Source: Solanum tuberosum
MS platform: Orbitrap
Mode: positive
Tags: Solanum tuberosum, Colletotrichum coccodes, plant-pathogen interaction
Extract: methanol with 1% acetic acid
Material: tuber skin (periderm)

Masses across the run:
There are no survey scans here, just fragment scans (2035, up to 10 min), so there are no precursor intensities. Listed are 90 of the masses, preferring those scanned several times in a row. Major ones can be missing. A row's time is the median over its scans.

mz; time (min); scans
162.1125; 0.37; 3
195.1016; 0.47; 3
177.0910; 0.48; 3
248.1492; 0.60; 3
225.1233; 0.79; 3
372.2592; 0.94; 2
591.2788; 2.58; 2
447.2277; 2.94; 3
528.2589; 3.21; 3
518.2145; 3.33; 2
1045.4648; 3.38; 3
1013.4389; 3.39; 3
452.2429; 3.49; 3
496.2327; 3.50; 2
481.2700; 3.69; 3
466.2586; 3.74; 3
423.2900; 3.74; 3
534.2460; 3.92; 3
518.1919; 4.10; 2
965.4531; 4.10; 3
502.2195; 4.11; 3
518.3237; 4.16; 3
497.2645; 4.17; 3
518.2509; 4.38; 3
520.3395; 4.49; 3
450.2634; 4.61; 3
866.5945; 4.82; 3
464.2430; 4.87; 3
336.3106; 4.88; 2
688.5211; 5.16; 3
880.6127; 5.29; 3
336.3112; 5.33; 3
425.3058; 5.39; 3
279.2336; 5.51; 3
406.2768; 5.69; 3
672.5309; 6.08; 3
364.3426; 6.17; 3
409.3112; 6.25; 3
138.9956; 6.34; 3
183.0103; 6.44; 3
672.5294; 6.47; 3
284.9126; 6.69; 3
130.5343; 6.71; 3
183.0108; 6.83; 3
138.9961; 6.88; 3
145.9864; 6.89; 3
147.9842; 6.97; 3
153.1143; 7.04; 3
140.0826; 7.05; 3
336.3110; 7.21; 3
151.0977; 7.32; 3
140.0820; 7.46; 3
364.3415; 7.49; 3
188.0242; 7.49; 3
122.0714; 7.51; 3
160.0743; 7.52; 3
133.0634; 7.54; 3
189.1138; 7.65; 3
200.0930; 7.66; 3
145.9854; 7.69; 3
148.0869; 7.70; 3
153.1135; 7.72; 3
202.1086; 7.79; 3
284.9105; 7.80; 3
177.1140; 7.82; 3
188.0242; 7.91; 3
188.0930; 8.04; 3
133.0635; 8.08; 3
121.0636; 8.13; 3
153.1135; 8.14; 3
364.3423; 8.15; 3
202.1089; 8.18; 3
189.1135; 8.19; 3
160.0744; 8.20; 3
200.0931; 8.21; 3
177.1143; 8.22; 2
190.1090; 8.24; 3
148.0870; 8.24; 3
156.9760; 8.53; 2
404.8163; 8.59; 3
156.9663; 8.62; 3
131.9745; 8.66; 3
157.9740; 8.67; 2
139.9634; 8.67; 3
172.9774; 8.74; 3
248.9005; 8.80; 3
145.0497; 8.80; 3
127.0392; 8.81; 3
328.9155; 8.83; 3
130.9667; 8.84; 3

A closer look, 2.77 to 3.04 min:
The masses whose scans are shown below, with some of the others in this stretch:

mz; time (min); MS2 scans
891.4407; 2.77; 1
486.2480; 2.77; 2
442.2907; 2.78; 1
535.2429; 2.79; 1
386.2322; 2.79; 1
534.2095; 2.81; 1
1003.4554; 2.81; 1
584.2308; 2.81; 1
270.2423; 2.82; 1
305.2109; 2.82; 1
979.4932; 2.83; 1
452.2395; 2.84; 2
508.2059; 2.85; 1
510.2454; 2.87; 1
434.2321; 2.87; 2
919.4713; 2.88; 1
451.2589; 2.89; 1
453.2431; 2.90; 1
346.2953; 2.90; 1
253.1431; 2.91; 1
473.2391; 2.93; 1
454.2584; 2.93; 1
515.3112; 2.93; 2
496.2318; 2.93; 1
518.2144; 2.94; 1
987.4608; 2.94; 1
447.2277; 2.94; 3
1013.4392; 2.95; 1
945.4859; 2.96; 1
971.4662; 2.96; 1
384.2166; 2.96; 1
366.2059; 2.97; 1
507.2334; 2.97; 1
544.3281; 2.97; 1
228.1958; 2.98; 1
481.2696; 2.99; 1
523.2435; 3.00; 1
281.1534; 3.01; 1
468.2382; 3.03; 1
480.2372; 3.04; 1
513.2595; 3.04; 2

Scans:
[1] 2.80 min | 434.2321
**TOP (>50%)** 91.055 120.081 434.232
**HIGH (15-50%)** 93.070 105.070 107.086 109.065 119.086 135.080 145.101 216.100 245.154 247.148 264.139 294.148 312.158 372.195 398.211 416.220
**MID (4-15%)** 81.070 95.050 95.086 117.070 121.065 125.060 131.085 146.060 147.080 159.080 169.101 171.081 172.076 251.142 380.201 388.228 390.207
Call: The ion is C27H32NO4+. Possibly formed in the source. Estimated probability 0.99.
Annotated peaks: m/z 81.070 C6H9+ | m/z 91.055 C7H7+ | m/z 93.070 C7H9+ | m/z 95.050 C6H7O+ | m/z 95.086 C7H11+ | m/z 105.070 C8H9+ | m/z 107.086 C8H11+ | m/z 109.065 C7H9O+ | m/z 117.070 C9H9+ | m/z 119.086 C9H11+ | m/z 120.081 C8H10N+ | m/z 121.065 C8H9O+ | m/z 125.060 C7H9O2+ | m/z 131.085 C10H11+ | m/z 135.080 C9H11O+ | m/z 145.101 C11H13+ | m/z 146.060 C9H8NO+ | m/z 147.080 C10H11O+ | m/z 159.080 C11H11O+ | m/z 169.101 C13H13+ | m/z 171.081 C12H11O+ | m/z 172.076 C11H10NO+ | m/z 245.154 C16H21O2+ (loss of C11H11NO2) | m/z 247.148 C19H19+ (loss of C8H13NO4) | m/z 264.139 C18H18NO+ (loss of C9H14O3) | m/z 372.195 C25H26NO2+ (loss of C2H6O2) | m/z 380.201 C27H26NO+ (loss of 3 H2O) | m/z 388.228 C26H30NO2+ (loss of CH2O2) | m/z 390.207 C25H28NO3+ (loss of C2H4O) | m/z 434.232 C27H32NO4+ precursor

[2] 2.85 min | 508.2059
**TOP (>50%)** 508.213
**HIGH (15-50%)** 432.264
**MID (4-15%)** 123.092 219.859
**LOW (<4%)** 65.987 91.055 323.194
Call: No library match. Formula: undetermined. By mass alone: 123.092 C7H11N2+, 91.055 C7H7+.

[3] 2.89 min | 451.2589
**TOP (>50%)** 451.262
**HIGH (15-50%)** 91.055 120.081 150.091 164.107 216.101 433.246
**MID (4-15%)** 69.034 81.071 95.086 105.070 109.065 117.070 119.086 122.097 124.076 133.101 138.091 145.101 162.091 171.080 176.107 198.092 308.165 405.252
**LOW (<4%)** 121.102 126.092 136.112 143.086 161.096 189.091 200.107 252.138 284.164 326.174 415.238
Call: The ion is C27H35N2O4+. Estimated probability 0.99.
Annotated peaks: m/z 69.034 C4H5O+ | m/z 81.071 C6H9+ | m/z 91.055 C7H7+ | m/z 95.086 C7H11+ | m/z 105.070 C8H9+ | m/z 109.065 C7H9O+ | m/z 117.070 C9H9+ | m/z 119.086 C9H11+ | m/z 120.081 C8H10N+ | m/z 121.102 C9H13+ | m/z 122.097 C8H12N+ | m/z 124.076 C7H10NO+ | m/z 126.092 C7H12NO+ | m/z 133.101 C10H13+ | m/z 136.112 C9H14N+ | m/z 138.091 C8H12NO+ | m/z 143.086 C11H11+ | m/z 145.101 C11H13+ | m/z 150.091 C9H12NO+ | m/z 161.096 C11H13O+ | m/z 162.091 C10H12NO+ | m/z 164.107 C10H14NO+ | m/z 171.080 C12H11O+ | m/z 176.107 C11H14NO+ | m/z 189.091 C12H13O2+ | m/z 198.092 C13H12NO+ | m/z 200.107 C13H14NO+ | m/z 216.101 C13H14NO2+ | m/z 308.165 C20H22NO2+ (loss of C7H13NO2) | m/z 415.238 C27H31N2O2+ (loss of 2 H2O) | m/z 451.262 C27H35N2O4+ precursor

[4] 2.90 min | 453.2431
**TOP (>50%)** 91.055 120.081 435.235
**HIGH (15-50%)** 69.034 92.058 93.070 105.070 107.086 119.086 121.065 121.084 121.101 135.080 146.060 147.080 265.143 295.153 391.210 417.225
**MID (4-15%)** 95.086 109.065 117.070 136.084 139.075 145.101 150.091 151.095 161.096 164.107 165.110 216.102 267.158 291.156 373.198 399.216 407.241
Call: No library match. Formula: undetermined. Losses from the precursor: H2O to 435.235. By mass alone: 145.101 C11H13+, 135.080 C9H11O+, 121.101 C9H13+, 121.065 C8H9O+, 120.081 C8H10N+, 119.086 C9H11+, 117.070 C9H9+, 109.065 C7H9O+, 107.086 C8H11+, 105.070 C8H9+, 95.086 C7H11+, 93.070 C7H9+, 91.055 C7H7+, 69.034 C4H5O+.

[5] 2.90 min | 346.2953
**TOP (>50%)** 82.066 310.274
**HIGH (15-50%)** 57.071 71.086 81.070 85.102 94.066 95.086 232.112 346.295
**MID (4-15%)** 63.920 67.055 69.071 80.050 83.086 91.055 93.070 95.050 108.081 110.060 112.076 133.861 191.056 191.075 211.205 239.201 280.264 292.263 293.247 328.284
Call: The ion is C19H40NO4+. Estimated probability 0.99.
Annotated peaks: m/z 57.071 C4H9+ | m/z 67.055 C5H7+ | m/z 69.071 C5H9+ | m/z 71.086 C5H11+ | m/z 80.050 C5H6N+ | m/z 81.070 C6H9+ | m/z 82.066 C5H8N+ | m/z 83.086 C6H11+ | m/z 85.102 C6H13+ | m/z 91.055 C7H7+ | m/z 93.070 C7H9+ | m/z 94.066 C6H8N+ | m/z 95.050 C6H7O+ | m/z 95.086 C7H11+ | m/z 108.081 C7H10N+ | m/z 110.060 C6H8NO+ | m/z 112.076 C6H10NO+ | m/z 211.205 C14H27O+ (loss of C5H13NO3) | m/z 280.264 C18H34NO+ | m/z 292.263 C19H34NO+ (loss of 3 H2O) | m/z 293.247 C19H33O2+ (loss of 2 H2O + NH3) | m/z 310.274 C19H36NO2+ (loss of 2 H2O) | m/z 328.284 C19H38NO3+ (loss of H2O) | m/z 346.295 C19H40NO4+ precursor

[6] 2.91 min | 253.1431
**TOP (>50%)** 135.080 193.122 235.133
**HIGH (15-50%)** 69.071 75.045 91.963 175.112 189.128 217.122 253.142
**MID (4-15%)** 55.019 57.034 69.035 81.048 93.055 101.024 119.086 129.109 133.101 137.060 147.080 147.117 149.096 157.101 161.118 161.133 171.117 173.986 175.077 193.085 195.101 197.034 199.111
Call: Likely formula C14H20O4 ([M+H]+, ion C14H21O4+). Estimated probability 0.89.
Annotated peaks: m/z 55.019 C3H3O+ (loss of C11H18O3) | m/z 57.034 C3H5O+ (loss of C11H16O3) | m/z 69.071 C5H9+ (loss of C9H12O4) | m/z 75.045 C3H7O2+ (loss of C11H14O2) | m/z 93.055 C3H9O3+ (loss of C11H12O) | m/z 101.024 C4H5O3+ (loss of C10H16O) | m/z 119.086 C9H11+ (loss of C5H10O4) | m/z 133.101 C10H13+ (loss of C4H8O4) | m/z 135.080 C9H11O+ (loss of C5H10O3) | m/z 137.060 C8H9O2+ (loss of C6H12O2) | m/z 147.080 C10H11O+ (loss of C4H10O3) | m/z 147.117 C11H15+ (loss of C3H6O4) | m/z 149.096 C10H13O+ (loss of C4H8O3) | m/z 157.101 C12H13+ | m/z 161.118 C8H17O3+ (loss of C6H4O) | m/z 161.133 C12H17+ (loss of C2H4O4) | m/z 171.117 C13H15+ | m/z 175.077 C11H11O2+ | m/z 175.112 C12H15O+ (loss of C2H6O3) | m/z 189.128 C13H17O+ (loss of CH2O2 + H2O) | m/z 193.122 C12H17O2+ (loss of C2H4O2) | m/z 195.101 C11H15O3+ (loss of C3H6O) | m/z 235.133 C14H19O3+ (loss of H2O) | m/z 253.142 C14H21O4+ precursor

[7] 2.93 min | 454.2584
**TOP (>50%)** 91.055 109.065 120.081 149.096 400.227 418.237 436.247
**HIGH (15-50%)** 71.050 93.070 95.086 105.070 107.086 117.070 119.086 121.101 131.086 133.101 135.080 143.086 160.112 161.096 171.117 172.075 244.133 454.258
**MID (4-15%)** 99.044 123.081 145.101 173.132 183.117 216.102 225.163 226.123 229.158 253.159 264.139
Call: The ion is C27H36NO5+. Estimated probability 0.99.
Annotated peaks: m/z 71.050 C4H7O+ | m/z 91.055 C7H7+ | m/z 93.070 C7H9+ | m/z 95.086 C7H11+ | m/z 99.044 C5H7O2+ | m/z 105.070 C8H9+ | m/z 107.086 C8H11+ | m/z 109.065 C7H9O+ | m/z 117.070 C9H9+ | m/z 119.086 C9H11+ | m/z 120.081 C8H10N+ | m/z 121.101 C9H13+ | m/z 123.081 C8H11O+ | m/z 131.086 C10H11+ | m/z 133.101 C10H13+ | m/z 135.080 C9H11O+ | m/z 143.086 C11H11+ | m/z 145.101 C11H13+ | m/z 149.096 C10H13O+ | m/z 160.112 C11H14N+ | m/z 161.096 C11H13O+ | m/z 171.117 C13H15+ | m/z 172.075 C11H10NO+ | m/z 173.132 C13H17+ | m/z 183.117 C14H15+ | m/z 216.102 C13H14NO2+ | m/z 225.163 C17H21+ | m/z 226.123 C15H16NO+ | m/z 229.158 C16H21O+ | m/z 253.159 C18H21O+ | m/z 264.139 C18H18NO+ (loss of C9H18O4) | m/z 400.227 C27H30NO2+ (loss of 3 H2O) | m/z 418.237 C27H32NO3+ (loss of 2 H2O) | m/z 454.258 C27H36NO5+ precursor

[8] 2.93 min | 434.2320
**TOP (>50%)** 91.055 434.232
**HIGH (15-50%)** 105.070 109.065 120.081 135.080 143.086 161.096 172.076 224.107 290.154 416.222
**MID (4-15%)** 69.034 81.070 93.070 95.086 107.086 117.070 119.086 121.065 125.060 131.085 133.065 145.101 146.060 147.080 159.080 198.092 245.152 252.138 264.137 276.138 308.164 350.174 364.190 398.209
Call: The ion is C27H32NO4+. Estimated probability 0.99.
Annotated peaks: m/z 69.034 C4H5O+ | m/z 81.070 C6H9+ | m/z 91.055 C7H7+ | m/z 93.070 C7H9+ | m/z 95.086 C7H11+ | m/z 105.070 C8H9+ | m/z 107.086 C8H11+ | m/z 109.065 C7H9O+ | m/z 117.070 C9H9+ | m/z 119.086 C9H11+ | m/z 120.081 C8H10N+ | m/z 121.065 C8H9O+ | m/z 125.060 C7H9O2+ | m/z 131.085 C10H11+ | m/z 133.065 C9H9O+ | m/z 135.080 C9H11O+ | m/z 143.086 C11H11+ | m/z 145.101 C11H13+ | m/z 146.060 C9H8NO+ | m/z 147.080 C10H11O+ | m/z 159.080 C11H11O+ | m/z 161.096 C11H13O+ | m/z 172.076 C11H10NO+ | m/z 198.092 C13H12NO+ | m/z 224.107 C15H14NO+ | m/z 252.138 C17H18NO+ (loss of C10H14O3) | m/z 264.137 C15H20O4+• | m/z 276.138 C19H18NO+ (loss of C8H14O3) | m/z 290.154 C20H20NO+ (loss of C7H12O3) | m/z 308.164 C20H22NO2+ (loss of C7H10O2) | m/z 416.222 C27H30NO3+ (loss of H2O) | m/z 434.232 C27H32NO4+ precursor

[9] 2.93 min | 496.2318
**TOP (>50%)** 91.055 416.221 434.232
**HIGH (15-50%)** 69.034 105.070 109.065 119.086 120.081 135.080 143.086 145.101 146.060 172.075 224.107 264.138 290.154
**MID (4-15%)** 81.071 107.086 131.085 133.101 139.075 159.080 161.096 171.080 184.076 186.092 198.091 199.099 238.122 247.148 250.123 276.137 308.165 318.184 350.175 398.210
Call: Likely Cytochalasine, CC1CC=CC2C3OC3(C)C(C)C3C(Cc4ccccc4)NC(=O)C23OC(=O)OC=CC(C)(O)C1=O or a close isomer (C28H33NO7, [M+H]+). Estimated probability 0.75.
Annotated peaks: m/z 69.034 C4H5O+ | m/z 81.071 C6H9+ | m/z 91.055 C7H7+ | m/z 105.070 C8H9+ | m/z 107.086 C8H11+ | m/z 109.065 C7H9O+ | m/z 119.086 C9H11+ | m/z 120.081 C8H10N+ | m/z 131.085 C10H11+ | m/z 133.101 C10H13+ | m/z 135.080 C9H11O+ | m/z 139.075 C8H11O2+ | m/z 143.086 C11H11+ | m/z 145.101 C11H13+ | m/z 146.060 C9H8NO+ | m/z 159.080 C11H11O+ | m/z 161.096 C11H13O+ | m/z 171.080 C12H11O+ | m/z 172.075 C11H10NO+ | m/z 184.076 C12H10NO+ | m/z 186.092 C12H12NO+ | m/z 198.091 C13H12NO+ | m/z 199.099 C13H13NO+• | m/z 224.107 C15H14NO+ | m/z 247.148 C19H19+ | m/z 250.123 C17H16NO+ | m/z 264.138 C18H18NO+ | m/z 276.137 C16H20O4+• | m/z 290.154 C20H20NO+ | m/z 308.165 C20H22NO2+ (loss of C8H12O5) | m/z 318.184 C19H26O4+• | m/z 350.175 C22H24NO3+ (loss of C6H10O4) | m/z 398.210 C24H30O5+• | m/z 416.221 C27H30NO3+ (loss of CH4O4) | m/z 434.232 C27H32NO4+ (loss of CH2O3)
Candidates for C28H33NO7 [M+H]+, with the chance of each: Cytochalasine, CC1CC=CC2C3OC3(C)C(C)C3C(Cc4ccccc4)NC(=O)C23OC(=O)OC=CC(C)(O)C1=O: 0.16 | CC1=C(C)C2C(Cc3ccccc3)NC(=O)C23OC(=O)OC=CC(C)(O)C(=O)C(C)CC=CC3C1O: 0.16 | other: 0.68

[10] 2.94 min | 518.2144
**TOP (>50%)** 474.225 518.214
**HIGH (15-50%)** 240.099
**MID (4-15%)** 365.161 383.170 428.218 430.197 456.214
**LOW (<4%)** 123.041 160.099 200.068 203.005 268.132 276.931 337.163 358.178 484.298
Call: Elutes with scan 9, and together they fit one molecule, C28H33NO7, as [M+H]+ there and [M+Na]+ here. The ion is then C28H33NNaO7+.
Annotated peaks: m/z 240.099 C12H16O5+• | m/z 268.132 C15H19NNaO2+ | m/z 337.163 C16H26NaO6+ (loss of C12H7NO) | m/z 365.161 C19H25O7+ (loss of C9H8NNa) | m/z 383.170 C20H26NNaO5+• | m/z 456.214 C27H31NNaO4+ (loss of CH2O3) | m/z 474.225 C27H33NNaO5+ (loss of CO2) | m/z 518.214 C28H33NNaO7+ precursor

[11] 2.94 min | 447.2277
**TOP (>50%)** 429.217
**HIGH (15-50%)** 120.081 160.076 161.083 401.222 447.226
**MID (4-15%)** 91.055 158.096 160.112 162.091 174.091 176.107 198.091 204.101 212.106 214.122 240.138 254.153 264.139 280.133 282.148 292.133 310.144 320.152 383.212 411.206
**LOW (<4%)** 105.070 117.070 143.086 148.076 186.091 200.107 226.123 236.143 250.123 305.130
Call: Likely formula C27H30N2O4 ([M+H]+, ion C27H31N2O4+). Estimated probability 0.75.
Annotated peaks: m/z 91.055 C7H7+ | m/z 120.081 C8H10N+ | m/z 158.096 C11H12N+ | m/z 160.076 C10H10NO+ | m/z 160.112 C11H14N+ | m/z 161.083 C10H11NO+• | m/z 162.091 C10H12NO+ | m/z 174.091 C11H12NO+ | m/z 176.107 C11H14NO+ | m/z 198.091 C13H12NO+ | m/z 214.122 C14H16NO+ | m/z 240.138 C16H18NO+ | m/z 264.139 C18H18NO+ (loss of C9H13NO3) | m/z 280.133 C18H18NO2+ (loss of C9H13NO2) | m/z 282.148 C18H20NO2+ (loss of C9H11NO2) | m/z 310.144 C19H20NO3+ (loss of C8H11NO) | m/z 383.212 C26H27N2O+ (loss of CH2O2 + H2O) | m/z 401.222 C26H29N2O2+ (loss of CH2O2) | m/z 429.217 C27H29N2O3+ (loss of H2O) | m/z 447.226 C27H31N2O4+ precursor

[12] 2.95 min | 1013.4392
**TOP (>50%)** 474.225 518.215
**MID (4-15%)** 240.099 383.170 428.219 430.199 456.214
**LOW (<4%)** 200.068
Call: Elutes with scan 9, and together they fit one molecule, C28H33NO7, as [M+H]+ there and [2M+Na]+ here. So this ion is probably C56H66N2NaO14+.
Annotated peaks: m/z 428.219 C26H31NNaO3+ | m/z 430.199 C25H29NNaO4+ | m/z 456.214 C27H31NNaO4+ | m/z 474.225 C27H33NNaO5+

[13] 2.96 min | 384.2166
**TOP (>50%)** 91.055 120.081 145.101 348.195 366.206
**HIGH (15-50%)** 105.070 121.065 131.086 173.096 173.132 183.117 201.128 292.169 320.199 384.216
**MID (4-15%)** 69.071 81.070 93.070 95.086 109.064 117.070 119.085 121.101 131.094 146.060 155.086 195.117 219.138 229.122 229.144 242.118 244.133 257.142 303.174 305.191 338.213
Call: The ion is C23H30NO4+. Estimated probability 0.99.
Annotated peaks: m/z 69.071 C5H9+ | m/z 81.070 C6H9+ | m/z 91.055 C7H7+ | m/z 93.070 C7H9+ | m/z 95.086 C7H11+ | m/z 105.070 C8H9+ | m/z 109.064 C7H9O+ | m/z 117.070 C9H9+ | m/z 119.085 C9H11+ | m/z 120.081 C8H10N+ | m/z 121.065 C8H9O+ | m/z 121.101 C9H13+ | m/z 131.086 C10H11+ | m/z 145.101 C11H13+ | m/z 146.060 C9H8NO+ | m/z 155.086 C12H11+ | m/z 173.096 C12H13O+ | m/z 173.132 C13H17+ | m/z 183.117 C14H15+ | m/z 195.117 C15H15+ (loss of C8H15NO4) | m/z 201.128 C14H17O+ (loss of C9H13NO3) | m/z 219.138 C14H19O2+ (loss of C9H11NO2) | m/z 229.122 C15H17O2+ (loss of C8H13NO2) | m/z 229.144 C12H21O4+ (loss of C11H9N) | m/z 242.118 C15H16NO2+ (loss of C8H14O2) | m/z 292.169 C17H24O4+• | m/z 303.174 C22H23O+ | m/z 305.191 C22H25O+ (loss of CH5NO3) | m/z 320.199 C19H28O4+• | m/z 338.213 C22H28NO2+ (loss of CH2O2) | m/z 348.195 C23H26NO2+ (loss of 2 H2O) | m/z 366.206 C23H28NO3+ (loss of H2O) | m/z 384.216 C23H30NO4+ precursor

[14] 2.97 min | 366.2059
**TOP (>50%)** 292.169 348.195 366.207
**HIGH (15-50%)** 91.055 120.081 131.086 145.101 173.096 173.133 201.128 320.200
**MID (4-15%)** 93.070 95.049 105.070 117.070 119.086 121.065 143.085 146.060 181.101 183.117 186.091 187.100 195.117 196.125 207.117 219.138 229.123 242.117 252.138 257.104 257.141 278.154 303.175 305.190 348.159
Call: The ion is C23H28NO3+. Estimated probability 0.99.
Annotated peaks: m/z 91.055 C7H7+ | m/z 93.070 C7H9+ | m/z 95.049 C6H7O+ | m/z 105.070 C8H9+ | m/z 117.070 C9H9+ | m/z 119.086 C9H11+ | m/z 120.081 C8H10N+ | m/z 121.065 C8H9O+ | m/z 131.086 C10H11+ | m/z 143.085 C11H11+ | m/z 145.101 C11H13+ | m/z 146.060 C9H8NO+ | m/z 173.096 C12H13O+ (loss of C11H15NO2) | m/z 173.133 C13H17+ (loss of C10H11NO3) | m/z 181.101 C14H13+ (loss of C9H15NO3) | m/z 183.117 C14H15+ (loss of C9H13NO3) | m/z 195.117 C15H15+ (loss of C8H13NO3) | m/z 201.128 C14H17O+ (loss of C9H11NO2) | m/z 207.117 C16H15+ (loss of C7H13NO3) | m/z 219.138 C14H19O2+ (loss of C9H9NO) | m/z 229.123 C15H17O2+ (loss of C8H11NO) | m/z 242.117 C15H16NO2+ (loss of C8H12O) | m/z 252.138 C17H18NO+ (loss of C6H10O2) | m/z 257.104 C15H15NO3+• | m/z 257.141 C16H19NO2+• | m/z 278.154 C19H20NO+ (loss of C4H8O2) | m/z 292.169 C20H22NO+ (loss of C3H6O2) | m/z 303.175 C22H23O+ (loss of CH5NO2) | m/z 305.190 C22H25O+ (loss of CH3NO2) | m/z 348.195 C23H26NO2+ (loss of H2O) | m/z 366.207 C23H28NO3+ precursor

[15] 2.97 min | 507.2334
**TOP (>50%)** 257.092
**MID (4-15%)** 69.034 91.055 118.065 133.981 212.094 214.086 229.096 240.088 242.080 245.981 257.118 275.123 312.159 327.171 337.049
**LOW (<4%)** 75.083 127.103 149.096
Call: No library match. Formula: undetermined. Losses from the precursor: C6H12O6 to 327.171. By mass alone: 118.065 C8H8N+, 91.055 C7H7+, 69.034 C4H5O+.

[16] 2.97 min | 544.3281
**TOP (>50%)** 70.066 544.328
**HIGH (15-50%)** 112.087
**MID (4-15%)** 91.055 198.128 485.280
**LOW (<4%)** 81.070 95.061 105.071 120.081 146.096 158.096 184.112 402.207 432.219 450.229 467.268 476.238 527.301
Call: Ion formula probably C32H42N5O3+. Estimated probability 0.69.
Annotated peaks: m/z 70.066 C4H8N+ | m/z 91.055 C7H7+ | m/z 112.087 C5H10N3+ | m/z 198.128 C14H16N+ | m/z 544.328 C32H42N5O3+ precursor

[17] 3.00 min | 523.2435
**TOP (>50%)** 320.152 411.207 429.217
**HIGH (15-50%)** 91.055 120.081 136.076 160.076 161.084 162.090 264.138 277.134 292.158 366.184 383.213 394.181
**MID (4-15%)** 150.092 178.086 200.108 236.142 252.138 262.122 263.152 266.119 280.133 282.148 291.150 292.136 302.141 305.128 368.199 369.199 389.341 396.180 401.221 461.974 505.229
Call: Formula only (level 4): ion C29H35N2O7+; adduct uncertain.
Annotated peaks: m/z 91.055 C7H7+ | m/z 120.081 C8H10N+ | m/z 136.076 C8H10NO+ | m/z 150.092 C9H12NO+ | m/z 160.076 C10H10NO+ | m/z 161.084 C10H11NO+• | m/z 178.086 C10H12NO2+ | m/z 200.108 C13H14NO+ | m/z 252.138 C17H18NO+ | m/z 264.138 C18H18NO+ | m/z 266.119 C17H16NO2+ | m/z 277.134 C18H17N2O+ | m/z 280.133 C18H18NO2+ | m/z 291.150 C19H19N2O+ | m/z 292.158 C19H20N2O+• | m/z 305.128 C19H17N2O2+ | m/z 320.152 C20H20N2O2+• | m/z 366.184 C23H26O4+• | m/z 383.213 C26H27N2O+ (loss of C3H8O6) | m/z 394.181 C27H24NO2+ | m/z 396.180 C23H26NO5+ (loss of C6H9NO2) | m/z 411.207 C27H27N2O2+ | m/z 429.217 C27H29N2O3+ (loss of C2H6O4)

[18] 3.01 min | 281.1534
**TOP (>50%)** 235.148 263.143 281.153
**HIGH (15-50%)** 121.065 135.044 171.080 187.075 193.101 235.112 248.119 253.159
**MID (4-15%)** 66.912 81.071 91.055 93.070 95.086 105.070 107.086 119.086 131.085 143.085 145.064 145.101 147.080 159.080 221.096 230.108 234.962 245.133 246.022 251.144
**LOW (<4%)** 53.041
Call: The ion is C19H21O2+. Estimated probability 1.00.
Annotated peaks: m/z 81.071 C6H9+ | m/z 91.055 C7H7+ (loss of C12H14O2) | m/z 93.070 C7H9+ (loss of C12H12O2) | m/z 95.086 C7H11+ (loss of C12H10O2) | m/z 105.070 C8H9+ (loss of C11H12O2) | m/z 107.086 C8H11+ (loss of C11H10O2) | m/z 119.086 C9H11+ (loss of C10H10O2) | m/z 121.065 C8H9O+ (loss of C11H12O) | m/z 131.085 C10H11+ (loss of C9H10O2) | m/z 135.044 C8H7O2+ (loss of C11H14) | m/z 143.085 C11H11+ (loss of C8H10O2) | m/z 145.064 C10H9O+ (loss of C9H12O) | m/z 145.101 C11H13+ (loss of C8H8O2) | m/z 147.080 C10H11O+ (loss of C9H10O) | m/z 159.080 C11H11O+ (loss of C8H10O) | m/z 171.080 C12H11O+ (loss of C7H10O) | m/z 187.075 C12H11O2+ (loss of C7H10) | m/z 193.101 C15H13+ (loss of C4H8O2) | m/z 221.096 C16H13O+ (loss of C3H8O) | m/z 235.112 C17H15O+ (loss of C2H6O) | m/z 245.133 C19H17+ (loss of 2 H2O) | m/z 248.119 C18H16O+• | m/z 251.144 C18H19O+ (loss of CH2O) | m/z 253.159 C18H21O+ (loss of CO) | m/z 263.143 C19H19O+ (loss of H2O) | m/z 281.153 C19H21O2+ precursor

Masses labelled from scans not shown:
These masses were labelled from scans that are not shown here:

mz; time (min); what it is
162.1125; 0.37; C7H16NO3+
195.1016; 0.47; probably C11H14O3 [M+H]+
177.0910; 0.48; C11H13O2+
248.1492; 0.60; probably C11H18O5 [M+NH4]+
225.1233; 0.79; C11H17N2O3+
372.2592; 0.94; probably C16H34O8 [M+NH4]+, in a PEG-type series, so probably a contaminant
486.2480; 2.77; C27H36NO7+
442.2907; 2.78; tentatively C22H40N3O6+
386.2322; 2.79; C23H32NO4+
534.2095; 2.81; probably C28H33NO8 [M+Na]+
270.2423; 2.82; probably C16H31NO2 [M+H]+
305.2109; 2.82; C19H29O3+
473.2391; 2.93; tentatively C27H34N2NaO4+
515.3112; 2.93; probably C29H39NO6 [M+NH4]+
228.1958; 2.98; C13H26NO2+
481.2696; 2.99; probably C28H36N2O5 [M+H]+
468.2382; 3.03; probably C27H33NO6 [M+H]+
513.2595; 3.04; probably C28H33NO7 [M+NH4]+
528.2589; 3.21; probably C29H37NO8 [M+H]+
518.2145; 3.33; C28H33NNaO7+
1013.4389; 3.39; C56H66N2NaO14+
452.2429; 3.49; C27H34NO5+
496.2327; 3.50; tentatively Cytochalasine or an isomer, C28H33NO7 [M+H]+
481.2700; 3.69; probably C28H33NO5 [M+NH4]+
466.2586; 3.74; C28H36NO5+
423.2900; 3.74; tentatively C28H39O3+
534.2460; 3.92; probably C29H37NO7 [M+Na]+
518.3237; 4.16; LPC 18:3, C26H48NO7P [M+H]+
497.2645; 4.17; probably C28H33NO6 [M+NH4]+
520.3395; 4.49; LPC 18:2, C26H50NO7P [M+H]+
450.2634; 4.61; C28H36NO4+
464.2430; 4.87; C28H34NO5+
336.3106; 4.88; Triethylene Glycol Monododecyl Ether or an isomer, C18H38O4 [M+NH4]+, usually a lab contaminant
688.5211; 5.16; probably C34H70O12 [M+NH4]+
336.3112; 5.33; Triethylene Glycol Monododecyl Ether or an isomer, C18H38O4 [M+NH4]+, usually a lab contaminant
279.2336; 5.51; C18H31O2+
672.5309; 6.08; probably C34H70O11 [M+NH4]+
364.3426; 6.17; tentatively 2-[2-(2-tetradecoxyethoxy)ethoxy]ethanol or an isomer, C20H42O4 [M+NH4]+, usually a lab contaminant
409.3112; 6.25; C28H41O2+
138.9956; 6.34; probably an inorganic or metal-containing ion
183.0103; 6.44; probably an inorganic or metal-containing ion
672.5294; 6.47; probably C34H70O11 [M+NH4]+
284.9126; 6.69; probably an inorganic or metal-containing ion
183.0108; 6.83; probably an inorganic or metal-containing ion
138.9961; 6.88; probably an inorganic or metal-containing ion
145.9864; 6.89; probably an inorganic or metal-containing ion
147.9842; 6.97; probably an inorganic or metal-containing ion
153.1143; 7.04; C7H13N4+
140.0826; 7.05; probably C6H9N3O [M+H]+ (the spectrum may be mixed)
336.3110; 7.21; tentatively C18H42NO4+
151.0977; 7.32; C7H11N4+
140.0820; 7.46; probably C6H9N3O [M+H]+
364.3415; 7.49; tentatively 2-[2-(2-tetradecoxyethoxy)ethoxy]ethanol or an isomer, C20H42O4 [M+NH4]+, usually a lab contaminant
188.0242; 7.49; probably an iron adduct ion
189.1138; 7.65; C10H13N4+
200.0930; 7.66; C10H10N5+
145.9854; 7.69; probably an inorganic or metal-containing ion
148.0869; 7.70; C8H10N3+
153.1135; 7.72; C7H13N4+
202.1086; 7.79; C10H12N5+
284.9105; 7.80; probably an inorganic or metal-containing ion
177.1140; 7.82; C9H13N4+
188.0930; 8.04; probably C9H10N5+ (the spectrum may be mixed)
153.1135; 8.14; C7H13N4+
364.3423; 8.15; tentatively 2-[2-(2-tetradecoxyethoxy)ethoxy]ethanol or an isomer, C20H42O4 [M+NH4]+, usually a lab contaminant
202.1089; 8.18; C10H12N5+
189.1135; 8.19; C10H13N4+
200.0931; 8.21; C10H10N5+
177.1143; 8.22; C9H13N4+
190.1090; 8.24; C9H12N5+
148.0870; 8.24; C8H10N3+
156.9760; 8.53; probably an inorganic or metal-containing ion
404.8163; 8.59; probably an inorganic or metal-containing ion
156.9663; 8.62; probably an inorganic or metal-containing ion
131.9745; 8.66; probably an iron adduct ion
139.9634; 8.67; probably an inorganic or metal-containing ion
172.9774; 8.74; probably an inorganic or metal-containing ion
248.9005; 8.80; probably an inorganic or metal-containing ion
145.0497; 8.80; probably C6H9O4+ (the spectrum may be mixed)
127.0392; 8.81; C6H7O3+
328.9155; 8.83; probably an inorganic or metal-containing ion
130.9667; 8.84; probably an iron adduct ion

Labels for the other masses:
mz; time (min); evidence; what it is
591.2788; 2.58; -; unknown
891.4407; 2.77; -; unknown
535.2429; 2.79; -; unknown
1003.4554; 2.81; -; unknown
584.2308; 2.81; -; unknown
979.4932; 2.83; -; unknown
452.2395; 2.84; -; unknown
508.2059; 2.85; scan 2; unknown
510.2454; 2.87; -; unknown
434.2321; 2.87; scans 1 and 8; C27H32NO4+
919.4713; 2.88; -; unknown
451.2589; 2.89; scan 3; C27H35N2O4+
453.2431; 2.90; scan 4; unknown
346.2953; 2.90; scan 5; C19H40NO4+
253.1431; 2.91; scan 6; probably C14H20O4 [M+H]+
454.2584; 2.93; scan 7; C27H36NO5+
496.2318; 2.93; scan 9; likely Cytochalasine or an isomer, C28H33NO7 [M+H]+
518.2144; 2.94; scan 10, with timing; probably [M+Na]+ of the molecule that gives 496.2318 (likely Cytochalasine or an isomer)
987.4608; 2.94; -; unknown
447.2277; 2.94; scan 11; probably C27H30N2O4 [M+H]+
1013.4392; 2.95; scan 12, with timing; probably [2M+Na]+ of the molecule that gives 496.2318 (likely Cytochalasine or an isomer)
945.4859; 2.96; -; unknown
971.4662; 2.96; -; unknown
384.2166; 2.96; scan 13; C23H30NO4+
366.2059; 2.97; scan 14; C23H28NO3+
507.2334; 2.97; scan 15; unknown
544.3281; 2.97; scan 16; tentatively C32H42N5O3+
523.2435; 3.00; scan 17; C29H35N2O7+
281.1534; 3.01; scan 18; C19H21O2+
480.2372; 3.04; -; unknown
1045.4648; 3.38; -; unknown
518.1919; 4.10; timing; probably [M+K]+ of the molecule that gives 497.2645 (C28H33NO6)
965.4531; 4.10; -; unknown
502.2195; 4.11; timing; probably [M+Na]+ of the molecule that gives 497.2645 (C28H33NO6)
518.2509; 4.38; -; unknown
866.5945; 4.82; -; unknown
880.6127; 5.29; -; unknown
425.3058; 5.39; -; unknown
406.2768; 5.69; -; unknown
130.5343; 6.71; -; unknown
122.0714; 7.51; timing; probably [M+H-H2O]+ of the molecule that gives 140.0820 (C6H9N3O)
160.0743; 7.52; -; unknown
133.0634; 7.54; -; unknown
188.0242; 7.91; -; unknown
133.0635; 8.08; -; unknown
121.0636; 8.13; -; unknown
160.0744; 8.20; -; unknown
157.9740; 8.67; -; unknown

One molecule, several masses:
- At 2.93 min, 3 masses probably come from one molecule, likely Cytochalasine or an isomer (C28H33NO7): 496.2318 [M+H]+, 518.2144 [M+Na]+ and 1013.4392 [2M+Na]+.
- At 4.17 min, 3 masses probably come from one molecule, C28H33NO6: 497.2645 [M+NH4]+, 502.2195 [M+Na]+ and 518.1919 [M+K]+.
- At 7.46 min, 2 masses probably come from one molecule, C6H9N3O: 140.0820 [M+H]+ and 122.0714 [M+H-H2O]+.